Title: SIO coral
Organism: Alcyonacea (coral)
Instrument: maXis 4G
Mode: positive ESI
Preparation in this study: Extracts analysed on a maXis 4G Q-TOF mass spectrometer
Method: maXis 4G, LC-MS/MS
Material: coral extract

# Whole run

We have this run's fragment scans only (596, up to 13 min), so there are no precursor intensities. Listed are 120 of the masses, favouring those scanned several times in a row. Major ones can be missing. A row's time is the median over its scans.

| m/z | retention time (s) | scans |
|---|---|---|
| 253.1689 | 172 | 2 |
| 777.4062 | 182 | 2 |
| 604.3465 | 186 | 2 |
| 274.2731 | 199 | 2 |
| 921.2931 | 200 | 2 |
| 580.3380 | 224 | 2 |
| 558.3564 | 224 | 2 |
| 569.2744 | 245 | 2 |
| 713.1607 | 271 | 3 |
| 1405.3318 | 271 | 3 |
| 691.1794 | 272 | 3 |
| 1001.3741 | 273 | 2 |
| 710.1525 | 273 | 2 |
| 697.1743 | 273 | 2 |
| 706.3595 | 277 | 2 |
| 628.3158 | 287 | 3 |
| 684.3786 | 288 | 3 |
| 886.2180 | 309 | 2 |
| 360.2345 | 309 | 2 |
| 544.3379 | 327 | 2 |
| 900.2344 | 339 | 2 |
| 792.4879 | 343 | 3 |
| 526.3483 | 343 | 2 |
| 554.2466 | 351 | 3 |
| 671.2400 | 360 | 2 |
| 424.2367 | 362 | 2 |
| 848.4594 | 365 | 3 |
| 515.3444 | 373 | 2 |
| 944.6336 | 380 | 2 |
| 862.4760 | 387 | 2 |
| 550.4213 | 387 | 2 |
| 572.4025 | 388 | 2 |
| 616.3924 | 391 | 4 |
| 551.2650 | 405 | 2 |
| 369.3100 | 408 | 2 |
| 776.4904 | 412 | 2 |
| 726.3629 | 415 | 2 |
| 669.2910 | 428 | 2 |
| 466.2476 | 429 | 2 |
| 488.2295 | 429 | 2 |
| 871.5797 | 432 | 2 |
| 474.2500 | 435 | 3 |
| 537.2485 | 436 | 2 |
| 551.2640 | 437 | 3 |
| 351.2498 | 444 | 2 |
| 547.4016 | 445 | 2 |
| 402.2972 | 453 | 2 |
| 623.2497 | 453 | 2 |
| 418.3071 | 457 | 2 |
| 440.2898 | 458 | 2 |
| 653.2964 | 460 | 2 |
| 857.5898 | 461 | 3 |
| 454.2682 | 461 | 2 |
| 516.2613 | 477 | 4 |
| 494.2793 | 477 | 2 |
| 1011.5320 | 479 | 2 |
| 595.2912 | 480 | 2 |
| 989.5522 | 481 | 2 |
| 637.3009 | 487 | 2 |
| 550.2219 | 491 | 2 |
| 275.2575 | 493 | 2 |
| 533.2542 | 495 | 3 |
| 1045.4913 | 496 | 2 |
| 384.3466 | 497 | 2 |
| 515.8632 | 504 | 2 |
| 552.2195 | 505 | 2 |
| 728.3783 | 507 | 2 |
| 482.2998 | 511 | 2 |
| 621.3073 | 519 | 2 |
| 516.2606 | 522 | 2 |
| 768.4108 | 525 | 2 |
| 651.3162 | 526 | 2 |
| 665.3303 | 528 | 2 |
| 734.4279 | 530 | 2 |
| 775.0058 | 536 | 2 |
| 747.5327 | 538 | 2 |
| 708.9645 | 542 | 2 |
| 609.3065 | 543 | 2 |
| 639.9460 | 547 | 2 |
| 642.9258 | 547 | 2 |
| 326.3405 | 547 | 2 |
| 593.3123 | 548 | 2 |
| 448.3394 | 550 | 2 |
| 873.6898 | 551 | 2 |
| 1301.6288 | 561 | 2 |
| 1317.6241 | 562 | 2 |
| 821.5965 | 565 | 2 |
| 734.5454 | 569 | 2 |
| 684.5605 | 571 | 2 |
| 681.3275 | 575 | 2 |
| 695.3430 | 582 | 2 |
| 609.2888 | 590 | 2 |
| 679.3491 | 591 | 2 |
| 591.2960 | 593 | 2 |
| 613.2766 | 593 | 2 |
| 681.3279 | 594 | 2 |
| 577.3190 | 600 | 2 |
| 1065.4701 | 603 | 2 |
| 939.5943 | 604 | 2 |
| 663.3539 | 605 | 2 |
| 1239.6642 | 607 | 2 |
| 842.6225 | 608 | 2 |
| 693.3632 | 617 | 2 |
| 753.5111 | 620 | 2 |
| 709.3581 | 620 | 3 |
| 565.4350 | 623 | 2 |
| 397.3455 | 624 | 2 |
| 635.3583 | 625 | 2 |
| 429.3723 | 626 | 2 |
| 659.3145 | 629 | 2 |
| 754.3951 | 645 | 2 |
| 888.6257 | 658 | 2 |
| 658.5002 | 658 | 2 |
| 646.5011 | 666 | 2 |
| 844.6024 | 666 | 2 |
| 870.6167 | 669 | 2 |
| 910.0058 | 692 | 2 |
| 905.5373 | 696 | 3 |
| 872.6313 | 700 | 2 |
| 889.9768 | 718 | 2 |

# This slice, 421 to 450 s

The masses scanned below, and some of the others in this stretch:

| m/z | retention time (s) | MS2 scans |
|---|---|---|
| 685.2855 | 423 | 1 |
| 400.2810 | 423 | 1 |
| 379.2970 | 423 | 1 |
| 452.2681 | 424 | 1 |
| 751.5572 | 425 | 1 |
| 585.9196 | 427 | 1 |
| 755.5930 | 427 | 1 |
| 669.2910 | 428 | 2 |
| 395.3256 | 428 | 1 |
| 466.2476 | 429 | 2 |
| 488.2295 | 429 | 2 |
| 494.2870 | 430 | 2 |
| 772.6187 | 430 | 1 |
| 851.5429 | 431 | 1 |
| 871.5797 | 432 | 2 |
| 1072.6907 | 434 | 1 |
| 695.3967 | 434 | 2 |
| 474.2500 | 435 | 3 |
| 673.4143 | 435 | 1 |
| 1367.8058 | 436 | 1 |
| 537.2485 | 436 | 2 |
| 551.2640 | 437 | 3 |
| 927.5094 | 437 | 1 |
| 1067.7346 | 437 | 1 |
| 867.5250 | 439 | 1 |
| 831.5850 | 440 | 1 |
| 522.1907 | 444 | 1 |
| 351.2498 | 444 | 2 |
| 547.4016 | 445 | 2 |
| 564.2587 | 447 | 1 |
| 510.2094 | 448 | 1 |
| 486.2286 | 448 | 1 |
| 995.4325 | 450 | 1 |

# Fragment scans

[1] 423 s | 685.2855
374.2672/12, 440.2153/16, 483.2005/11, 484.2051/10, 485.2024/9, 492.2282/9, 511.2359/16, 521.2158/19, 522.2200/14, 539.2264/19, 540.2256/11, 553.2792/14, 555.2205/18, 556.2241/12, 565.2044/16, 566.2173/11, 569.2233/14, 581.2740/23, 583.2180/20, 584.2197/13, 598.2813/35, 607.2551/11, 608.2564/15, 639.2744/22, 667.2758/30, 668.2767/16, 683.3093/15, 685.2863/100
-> Formula candidates: C36H44F2N2O7P+, score 0.49; C37H44ClF2N2O6+, score 0.49. Neutral losses: H2O to 667.2758, C6H10O4 to 539.2264.

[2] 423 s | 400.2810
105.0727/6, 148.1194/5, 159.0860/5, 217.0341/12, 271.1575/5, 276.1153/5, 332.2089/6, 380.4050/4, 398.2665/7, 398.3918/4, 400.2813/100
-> Ion formula probably C23H39NNaO3+. This ion alone may not settle the call.

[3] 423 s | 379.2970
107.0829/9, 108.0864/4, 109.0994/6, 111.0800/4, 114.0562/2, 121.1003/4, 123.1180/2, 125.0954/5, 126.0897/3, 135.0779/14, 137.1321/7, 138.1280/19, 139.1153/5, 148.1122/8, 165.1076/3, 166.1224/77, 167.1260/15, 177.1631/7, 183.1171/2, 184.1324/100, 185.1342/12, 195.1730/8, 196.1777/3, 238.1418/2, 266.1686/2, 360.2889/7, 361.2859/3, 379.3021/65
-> Small ions: 166.1224 C10H16NO+, 148.1122 C10H14N+, 138.1280 C9H16N+, 137.1321 C10H17+.

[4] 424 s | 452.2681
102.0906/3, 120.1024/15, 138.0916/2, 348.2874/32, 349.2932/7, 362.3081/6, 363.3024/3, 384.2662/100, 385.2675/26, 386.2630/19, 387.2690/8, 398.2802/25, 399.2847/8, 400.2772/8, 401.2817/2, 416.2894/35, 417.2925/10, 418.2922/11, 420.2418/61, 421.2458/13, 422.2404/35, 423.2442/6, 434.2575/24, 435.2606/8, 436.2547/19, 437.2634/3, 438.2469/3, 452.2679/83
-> Likely formula C23H43Cl2NO3 ([M+H]+, ion C23H44Cl2NO3+). Estimated probability 0.98. Likely class: Fatty Acyls.
Candidates for C23H43Cl2NO3 [M+H]+, with the chance of each:
  0.18 COCC(CO)N(C)C(=O)CCC=CCCCCC(Cl)CCCCCCCCCl
  0.82 none of these
Fragment ions:
  m/z 452.2679 C23H44Cl2NO3+ precursor
  m/z 434.2575 C23H42Cl2NO2+ (H2O lost)
  m/z 420.2418 C22H40Cl2NO2+ (CH4O lost)
  m/z 416.2894 C23H43ClNO3+ (HCl lost)
  m/z 398.2802 C23H41ClNO2+
  m/z 384.2662 C22H39ClNO2+
  m/z 120.1024 C5H14NO2+

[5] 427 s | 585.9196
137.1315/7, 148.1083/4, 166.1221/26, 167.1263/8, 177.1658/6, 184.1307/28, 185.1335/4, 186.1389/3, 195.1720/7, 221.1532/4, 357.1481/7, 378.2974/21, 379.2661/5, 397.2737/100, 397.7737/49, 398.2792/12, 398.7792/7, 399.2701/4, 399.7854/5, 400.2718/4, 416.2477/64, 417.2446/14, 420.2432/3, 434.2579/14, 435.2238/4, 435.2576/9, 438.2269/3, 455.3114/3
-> Small ions: 166.1221 C10H16NO+, 137.1315 C10H17+.

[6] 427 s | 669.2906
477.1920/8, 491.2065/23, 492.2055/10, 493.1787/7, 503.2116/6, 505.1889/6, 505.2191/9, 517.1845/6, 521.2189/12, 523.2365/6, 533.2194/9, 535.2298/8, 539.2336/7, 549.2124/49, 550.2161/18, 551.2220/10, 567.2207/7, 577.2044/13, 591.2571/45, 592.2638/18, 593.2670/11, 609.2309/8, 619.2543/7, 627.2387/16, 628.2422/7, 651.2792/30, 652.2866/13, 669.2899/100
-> Likely formula C37H40N4O8 ([M+H]+, ion C37H41N4O8+). Estimated probability 0.91. Likely class: Tetrapyrroles and derivatives.
Fragment ions:
  m/z 669.2899 C37H41N4O8+ precursor
  m/z 652.2866 C37H40N4O7+•
  m/z 651.2792 C37H39N4O7+ (H2O lost)
  m/z 619.2543 C36H35N4O6+
  m/z 609.2309 C34H33N4O7+ (C3H8O lost)
  m/z 592.2638 C32H38N3O8+ (C5H3N lost)
  m/z 591.2571 C35H35N4O5+ (C2H6O3 lost)
  m/z 567.2207 C32H31N4O6+
  m/z 551.2220 C29H33N3O8+•
  m/z 549.2124 C32H29N4O5+
  m/z 539.2336 C36H31N2O3+
  m/z 533.2194 C32H29N4O4+
  m/z 523.2365 C36H31N2O2+
  m/z 517.1845 C30H29O8+
  m/z 505.1889 C35H25N2O2+
  m/z 493.1787 C35H25O3+
  m/z 492.2055 C34H26N3O+

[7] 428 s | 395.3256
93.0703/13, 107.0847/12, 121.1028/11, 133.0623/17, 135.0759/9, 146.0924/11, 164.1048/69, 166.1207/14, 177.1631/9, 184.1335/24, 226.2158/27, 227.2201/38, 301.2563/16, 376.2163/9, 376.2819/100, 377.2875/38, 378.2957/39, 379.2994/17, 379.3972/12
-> Small ions: 107.0847 C8H11+, 93.0703 C7H9+.

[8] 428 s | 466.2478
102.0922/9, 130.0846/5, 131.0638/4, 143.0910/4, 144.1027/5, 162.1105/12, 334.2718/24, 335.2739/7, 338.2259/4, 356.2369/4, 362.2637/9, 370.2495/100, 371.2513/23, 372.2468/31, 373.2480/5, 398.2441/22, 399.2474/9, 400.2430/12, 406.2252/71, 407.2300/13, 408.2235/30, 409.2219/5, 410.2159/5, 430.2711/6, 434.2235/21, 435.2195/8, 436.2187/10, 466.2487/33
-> Likely formula C23H41Cl2NO4 ([M+H]+, ion C23H42Cl2NO4+). Estimated probability 0.98.
Fragment ions:
  m/z 466.2487 C23H42Cl2NO4+ precursor
  m/z 430.2711 C23H41ClNO4+ (HCl lost)
  m/z 406.2252 C21H38Cl2NO2+ (C2H4O2 lost)
  m/z 398.2441 C22H37ClNO3+
  m/z 370.2495 C21H37ClNO2+ (C2H5ClO2 lost)
  m/z 334.2718 C21H36NO2+

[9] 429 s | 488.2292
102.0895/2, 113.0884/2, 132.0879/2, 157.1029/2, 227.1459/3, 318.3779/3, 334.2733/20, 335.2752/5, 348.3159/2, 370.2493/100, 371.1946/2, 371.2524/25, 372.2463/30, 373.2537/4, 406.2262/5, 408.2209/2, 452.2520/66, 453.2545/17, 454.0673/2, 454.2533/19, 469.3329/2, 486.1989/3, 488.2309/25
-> Elutes with scan 8, and together they fit one molecule, C23H41Cl2NO4, as [M+H]+ there and [M+Na]+ here. Likely Columbamide A, COCC(COC(C)=O)N(C)C(=O)CCC=CCCCCC(Cl)CCCCCCCl or a close isomer (C23H41Cl2NO4, [M+Na]+). Estimated probability 0.77. Likely class: Fatty Acyls.
Candidates for C23H41Cl2NO4 [M+Na]+, with the chance of each:
  0.38 Columbamide A, COCC(COC(C)=O)N(C)C(=O)CCC=CCCCCC(Cl)CCCCCCCl
  0.62 none of these
Fragment ions:
  m/z 488.2309 C23H41Cl2NNaO4+ precursor
  m/z 452.2520 C23H40ClNNaO4+ (HCl lost)
  m/z 406.2262 C21H38Cl2NO2+ (C2H3NaO2 lost)
  m/z 370.2493 C21H37ClNO2+
  m/z 334.2733 C21H36NO2+

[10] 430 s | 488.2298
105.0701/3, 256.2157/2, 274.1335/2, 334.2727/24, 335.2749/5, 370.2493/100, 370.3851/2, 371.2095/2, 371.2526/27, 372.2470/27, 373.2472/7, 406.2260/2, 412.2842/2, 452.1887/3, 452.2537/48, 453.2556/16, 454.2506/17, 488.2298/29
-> Appears at about the same time as scan 8, and the two masses fit one molecule, C23H41Cl2NO4, as [M+H]+ there and [M+Na]+ here. Likely Columbamide A, COCC(COC(C)=O)N(C)C(=O)CCC=CCCCCC(Cl)CCCCCCCl or a close isomer (C23H41Cl2NO4, [M+Na]+). Estimated probability 0.77. Likely class: Fatty Acyls.
Candidates for C23H41Cl2NO4 [M+Na]+, with the chance of each:
  0.38 Columbamide A, COCC(COC(C)=O)N(C)C(=O)CCC=CCCCCC(Cl)CCCCCCCl
  0.62 none of these
Fragment ions:
  m/z 488.2298 C23H41Cl2NNaO4+ precursor
  m/z 452.2537 C23H40ClNNaO4+ (HCl lost)
  m/z 370.2493 C21H37ClNO2+
  m/z 334.2727 C21H36NO2+

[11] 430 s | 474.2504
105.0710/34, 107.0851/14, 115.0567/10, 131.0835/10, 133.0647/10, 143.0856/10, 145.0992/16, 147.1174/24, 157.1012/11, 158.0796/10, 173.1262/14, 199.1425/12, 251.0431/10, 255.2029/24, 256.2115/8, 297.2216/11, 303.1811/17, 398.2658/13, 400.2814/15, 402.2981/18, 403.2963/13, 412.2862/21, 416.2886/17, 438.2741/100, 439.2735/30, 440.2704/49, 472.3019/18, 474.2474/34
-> Ion formula probably C23H43Cl2NNaO3+. This ion alone may not settle the call.

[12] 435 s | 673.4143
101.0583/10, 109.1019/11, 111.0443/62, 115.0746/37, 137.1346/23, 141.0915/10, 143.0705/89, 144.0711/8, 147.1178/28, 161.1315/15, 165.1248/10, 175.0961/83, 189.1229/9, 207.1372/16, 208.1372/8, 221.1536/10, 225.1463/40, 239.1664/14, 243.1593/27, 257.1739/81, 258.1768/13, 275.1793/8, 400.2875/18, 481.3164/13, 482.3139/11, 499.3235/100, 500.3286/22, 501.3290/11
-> Small ions: 161.1315 C12H17+, 143.0705 C7H11O3+, 111.0443 C6H7O2+.

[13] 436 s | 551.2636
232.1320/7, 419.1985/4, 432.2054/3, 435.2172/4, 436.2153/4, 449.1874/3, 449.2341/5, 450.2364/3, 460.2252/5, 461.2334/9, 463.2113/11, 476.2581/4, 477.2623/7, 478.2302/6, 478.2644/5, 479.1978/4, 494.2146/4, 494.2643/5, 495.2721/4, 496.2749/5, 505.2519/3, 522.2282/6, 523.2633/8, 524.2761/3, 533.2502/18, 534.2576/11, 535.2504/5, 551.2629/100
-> Ion formula probably C33H35N4O4+. Estimated probability 0.63.
Fragment ions:
  m/z 551.2629 C33H35N4O4+ precursor
  m/z 533.2502 C33H33N4O3+ (H2O lost)
  m/z 495.2721 C31H35N4O2+ (C2O2 lost)
  m/z 494.2643 C31H34N4O2+•
  m/z 479.1978 C33H25N3O+•
  m/z 477.2623 C31H33N4O+ (C2H2O3 lost)
  m/z 463.2113 C29H27N4O2+ (C4H8O2 lost)
  m/z 461.2334 C30H29N4O+ (C3H6O3 lost)
  m/z 460.2252 C32H30NO2+ (CH5N3O2 lost)
  m/z 449.1874 C32H23N3+•
  m/z 436.2153 C29H28N2O2+•
  m/z 435.2172 C28H27N4O+
  m/z 432.2054 C29H26N3O+
  m/z 419.1985 C30H27O2+
  m/z 232.1320 C14H18NO2+

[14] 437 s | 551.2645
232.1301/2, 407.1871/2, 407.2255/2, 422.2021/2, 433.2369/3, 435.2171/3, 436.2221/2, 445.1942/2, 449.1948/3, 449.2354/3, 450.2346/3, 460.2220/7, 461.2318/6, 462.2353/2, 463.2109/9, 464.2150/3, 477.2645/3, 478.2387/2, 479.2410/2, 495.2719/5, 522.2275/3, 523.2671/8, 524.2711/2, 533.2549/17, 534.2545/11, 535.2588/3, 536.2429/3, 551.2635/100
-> Ion formula probably C33H35N4O4+. Estimated probability 0.63.
Fragment ions:
  m/z 551.2635 C33H35N4O4+ precursor
  m/z 536.2429 C32H32N4O4+•
  m/z 533.2549 C33H33N4O3+ (H2O lost)
  m/z 523.2671 C32H35N4O3+ (CO lost)
  m/z 495.2719 C31H35N4O2+ (C2O2 lost)
  m/z 479.2410 C30H31N4O2+ (C3H4O2 lost)
  m/z 478.2387 C32H32NO3+ (CH3N3O lost)
  m/z 477.2645 C31H33N4O+ (C2H2O3 lost)
  m/z 463.2109 C29H27N4O2+ (C4H8O2 lost)
  m/z 461.2318 C30H29N4O+ (C3H6O3 lost)
  m/z 460.2220 C27H30N3O4+ (C6H5N lost)
  m/z 449.2354 C31H31NO2+•
  m/z 449.1948 C28H25N4O2+
  m/z 436.2221 C25H30N3O4+
  m/z 435.2171 C28H27N4O+

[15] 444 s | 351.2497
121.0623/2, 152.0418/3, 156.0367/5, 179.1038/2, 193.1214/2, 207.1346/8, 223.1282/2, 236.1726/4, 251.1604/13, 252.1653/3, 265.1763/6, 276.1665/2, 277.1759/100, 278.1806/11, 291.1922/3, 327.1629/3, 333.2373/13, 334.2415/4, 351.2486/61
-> Ion formula probably C19H36NaO4+. Estimated probability 0.64.
Fragment ions:
  m/z 351.2486 C19H36NaO4+ precursor
  m/z 333.2373 C19H34NaO3+ (H2O lost)
  m/z 277.1759 C15H26NaO3+ (C4H10O lost)
  m/z 265.1763 C14H26NaO3+ (C5H10O lost)
  m/z 251.1604 C13H24NaO3+
  m/z 207.1346 C11H20NaO2+

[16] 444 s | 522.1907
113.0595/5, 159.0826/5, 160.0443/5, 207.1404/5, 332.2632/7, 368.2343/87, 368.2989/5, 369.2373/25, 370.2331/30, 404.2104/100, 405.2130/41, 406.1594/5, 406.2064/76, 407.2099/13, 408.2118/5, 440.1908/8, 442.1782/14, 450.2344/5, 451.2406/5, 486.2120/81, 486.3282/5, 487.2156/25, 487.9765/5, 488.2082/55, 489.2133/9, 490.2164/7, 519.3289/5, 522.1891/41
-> Likely Columbamide B, COCC(COC(C)=O)N(C)C(=O)CCC=CCCCCC(Cl)CCCCCC(Cl)Cl or a close isomer (C23H40Cl3NO4, [M+Na]+). Estimated probability 0.74. Likely class: Fatty Acyls.
Candidates for C23H40Cl3NO4 [M+Na]+, with the chance of each:
  0.32 Columbamide B, COCC(COC(C)=O)N(C)C(=O)CCC=CCCCCC(Cl)CCCCCC(Cl)Cl
  0.68 none of these
Fragment ions:
  m/z 522.1891 C23H40Cl3NNaO4+ precursor
  m/z 486.2120 C23H39Cl2NNaO4+ (HCl lost)
  m/z 442.1782 C22H36Cl3NNa+ (CH4O4 lost)
  m/z 404.2104 C21H36Cl2NO2+
  m/z 368.2343 C21H35ClNO2+
  m/z 113.0595 C6H9O2+

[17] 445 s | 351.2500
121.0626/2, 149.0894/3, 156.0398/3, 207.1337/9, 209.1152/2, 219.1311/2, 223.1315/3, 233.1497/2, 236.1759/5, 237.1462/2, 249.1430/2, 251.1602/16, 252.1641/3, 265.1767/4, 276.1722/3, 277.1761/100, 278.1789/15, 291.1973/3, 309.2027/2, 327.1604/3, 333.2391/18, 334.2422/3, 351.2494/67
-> Ion formula probably C19H36NaO4+. Estimated probability 0.64.
Fragment ions:
  m/z 351.2494 C19H36NaO4+ precursor
  m/z 333.2391 C19H34NaO3+ (H2O lost)
  m/z 277.1761 C15H26NaO3+ (C4H10O lost)
  m/z 265.1767 C14H26NaO3+ (C5H10O lost)
  m/z 251.1602 C13H24NaO3+

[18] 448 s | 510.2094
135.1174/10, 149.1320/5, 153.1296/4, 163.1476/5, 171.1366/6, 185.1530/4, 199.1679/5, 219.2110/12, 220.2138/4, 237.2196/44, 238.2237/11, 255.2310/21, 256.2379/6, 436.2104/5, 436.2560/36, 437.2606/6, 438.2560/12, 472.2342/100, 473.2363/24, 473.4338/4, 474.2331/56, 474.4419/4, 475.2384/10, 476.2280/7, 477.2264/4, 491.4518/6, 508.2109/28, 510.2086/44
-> Neutral losses: HCl to 474.2331. Small ions: 149.1320 C11H17+.

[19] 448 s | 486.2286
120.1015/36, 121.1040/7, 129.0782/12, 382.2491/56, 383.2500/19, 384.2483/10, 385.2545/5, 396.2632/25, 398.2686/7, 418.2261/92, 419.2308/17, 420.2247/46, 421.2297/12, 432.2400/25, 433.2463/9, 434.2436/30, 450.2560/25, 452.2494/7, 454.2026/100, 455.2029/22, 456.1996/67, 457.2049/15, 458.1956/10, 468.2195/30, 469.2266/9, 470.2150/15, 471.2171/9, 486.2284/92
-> Likely Columbamide E, COCC(CO)N(C)C(=O)CCC=CCCCCC(Cl)CCCCCCCC(Cl)Cl or a close isomer (C23H42Cl3NO3, [M+H]+).

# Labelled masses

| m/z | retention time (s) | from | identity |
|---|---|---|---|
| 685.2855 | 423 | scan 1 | unknown |
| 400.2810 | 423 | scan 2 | tentatively C23H39NNaO3+ |
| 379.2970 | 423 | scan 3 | unknown |
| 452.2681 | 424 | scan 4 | probably C23H43Cl2NO3 [M+H]+ |
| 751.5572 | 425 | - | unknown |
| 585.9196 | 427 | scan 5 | unknown |
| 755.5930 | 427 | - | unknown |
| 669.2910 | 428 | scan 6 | probably C37H40N4O8 [M+H]+ |
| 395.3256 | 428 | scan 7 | unknown |
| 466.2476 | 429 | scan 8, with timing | probably [M+H]+ of the molecule that gives 488.2295 (likely Columbamide A or an isomer) |
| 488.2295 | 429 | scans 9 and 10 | likely Columbamide A or an isomer, C23H41Cl2NO4 [M+Na]+ |
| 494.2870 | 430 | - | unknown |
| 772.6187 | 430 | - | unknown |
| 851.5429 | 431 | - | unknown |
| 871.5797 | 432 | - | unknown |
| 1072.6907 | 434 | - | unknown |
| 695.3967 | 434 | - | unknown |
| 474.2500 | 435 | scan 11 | tentatively C23H43Cl2NNaO3+ |
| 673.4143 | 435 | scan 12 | unknown |
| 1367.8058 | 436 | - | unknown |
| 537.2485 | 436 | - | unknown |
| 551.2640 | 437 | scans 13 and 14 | tentatively C33H35N4O4+ |
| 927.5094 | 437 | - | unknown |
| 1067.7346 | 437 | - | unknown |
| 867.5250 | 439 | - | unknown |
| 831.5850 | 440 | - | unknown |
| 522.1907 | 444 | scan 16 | likely Columbamide B or an isomer, C23H40Cl3NO4 [M+Na]+ |
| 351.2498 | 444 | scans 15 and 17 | tentatively C19H36NaO4+ |
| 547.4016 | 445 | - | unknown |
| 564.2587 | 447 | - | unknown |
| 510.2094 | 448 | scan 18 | unknown |
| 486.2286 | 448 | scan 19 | likely Columbamide E or an isomer, C23H42Cl3NO3 [M+H]+ |
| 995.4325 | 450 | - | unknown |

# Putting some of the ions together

- At 429 s, 2 masses probably come from one molecule, likely Columbamide A or an isomer (C23H41Cl2NO4): 488.2295 [M+Na]+ and 466.2476 [M+H]+.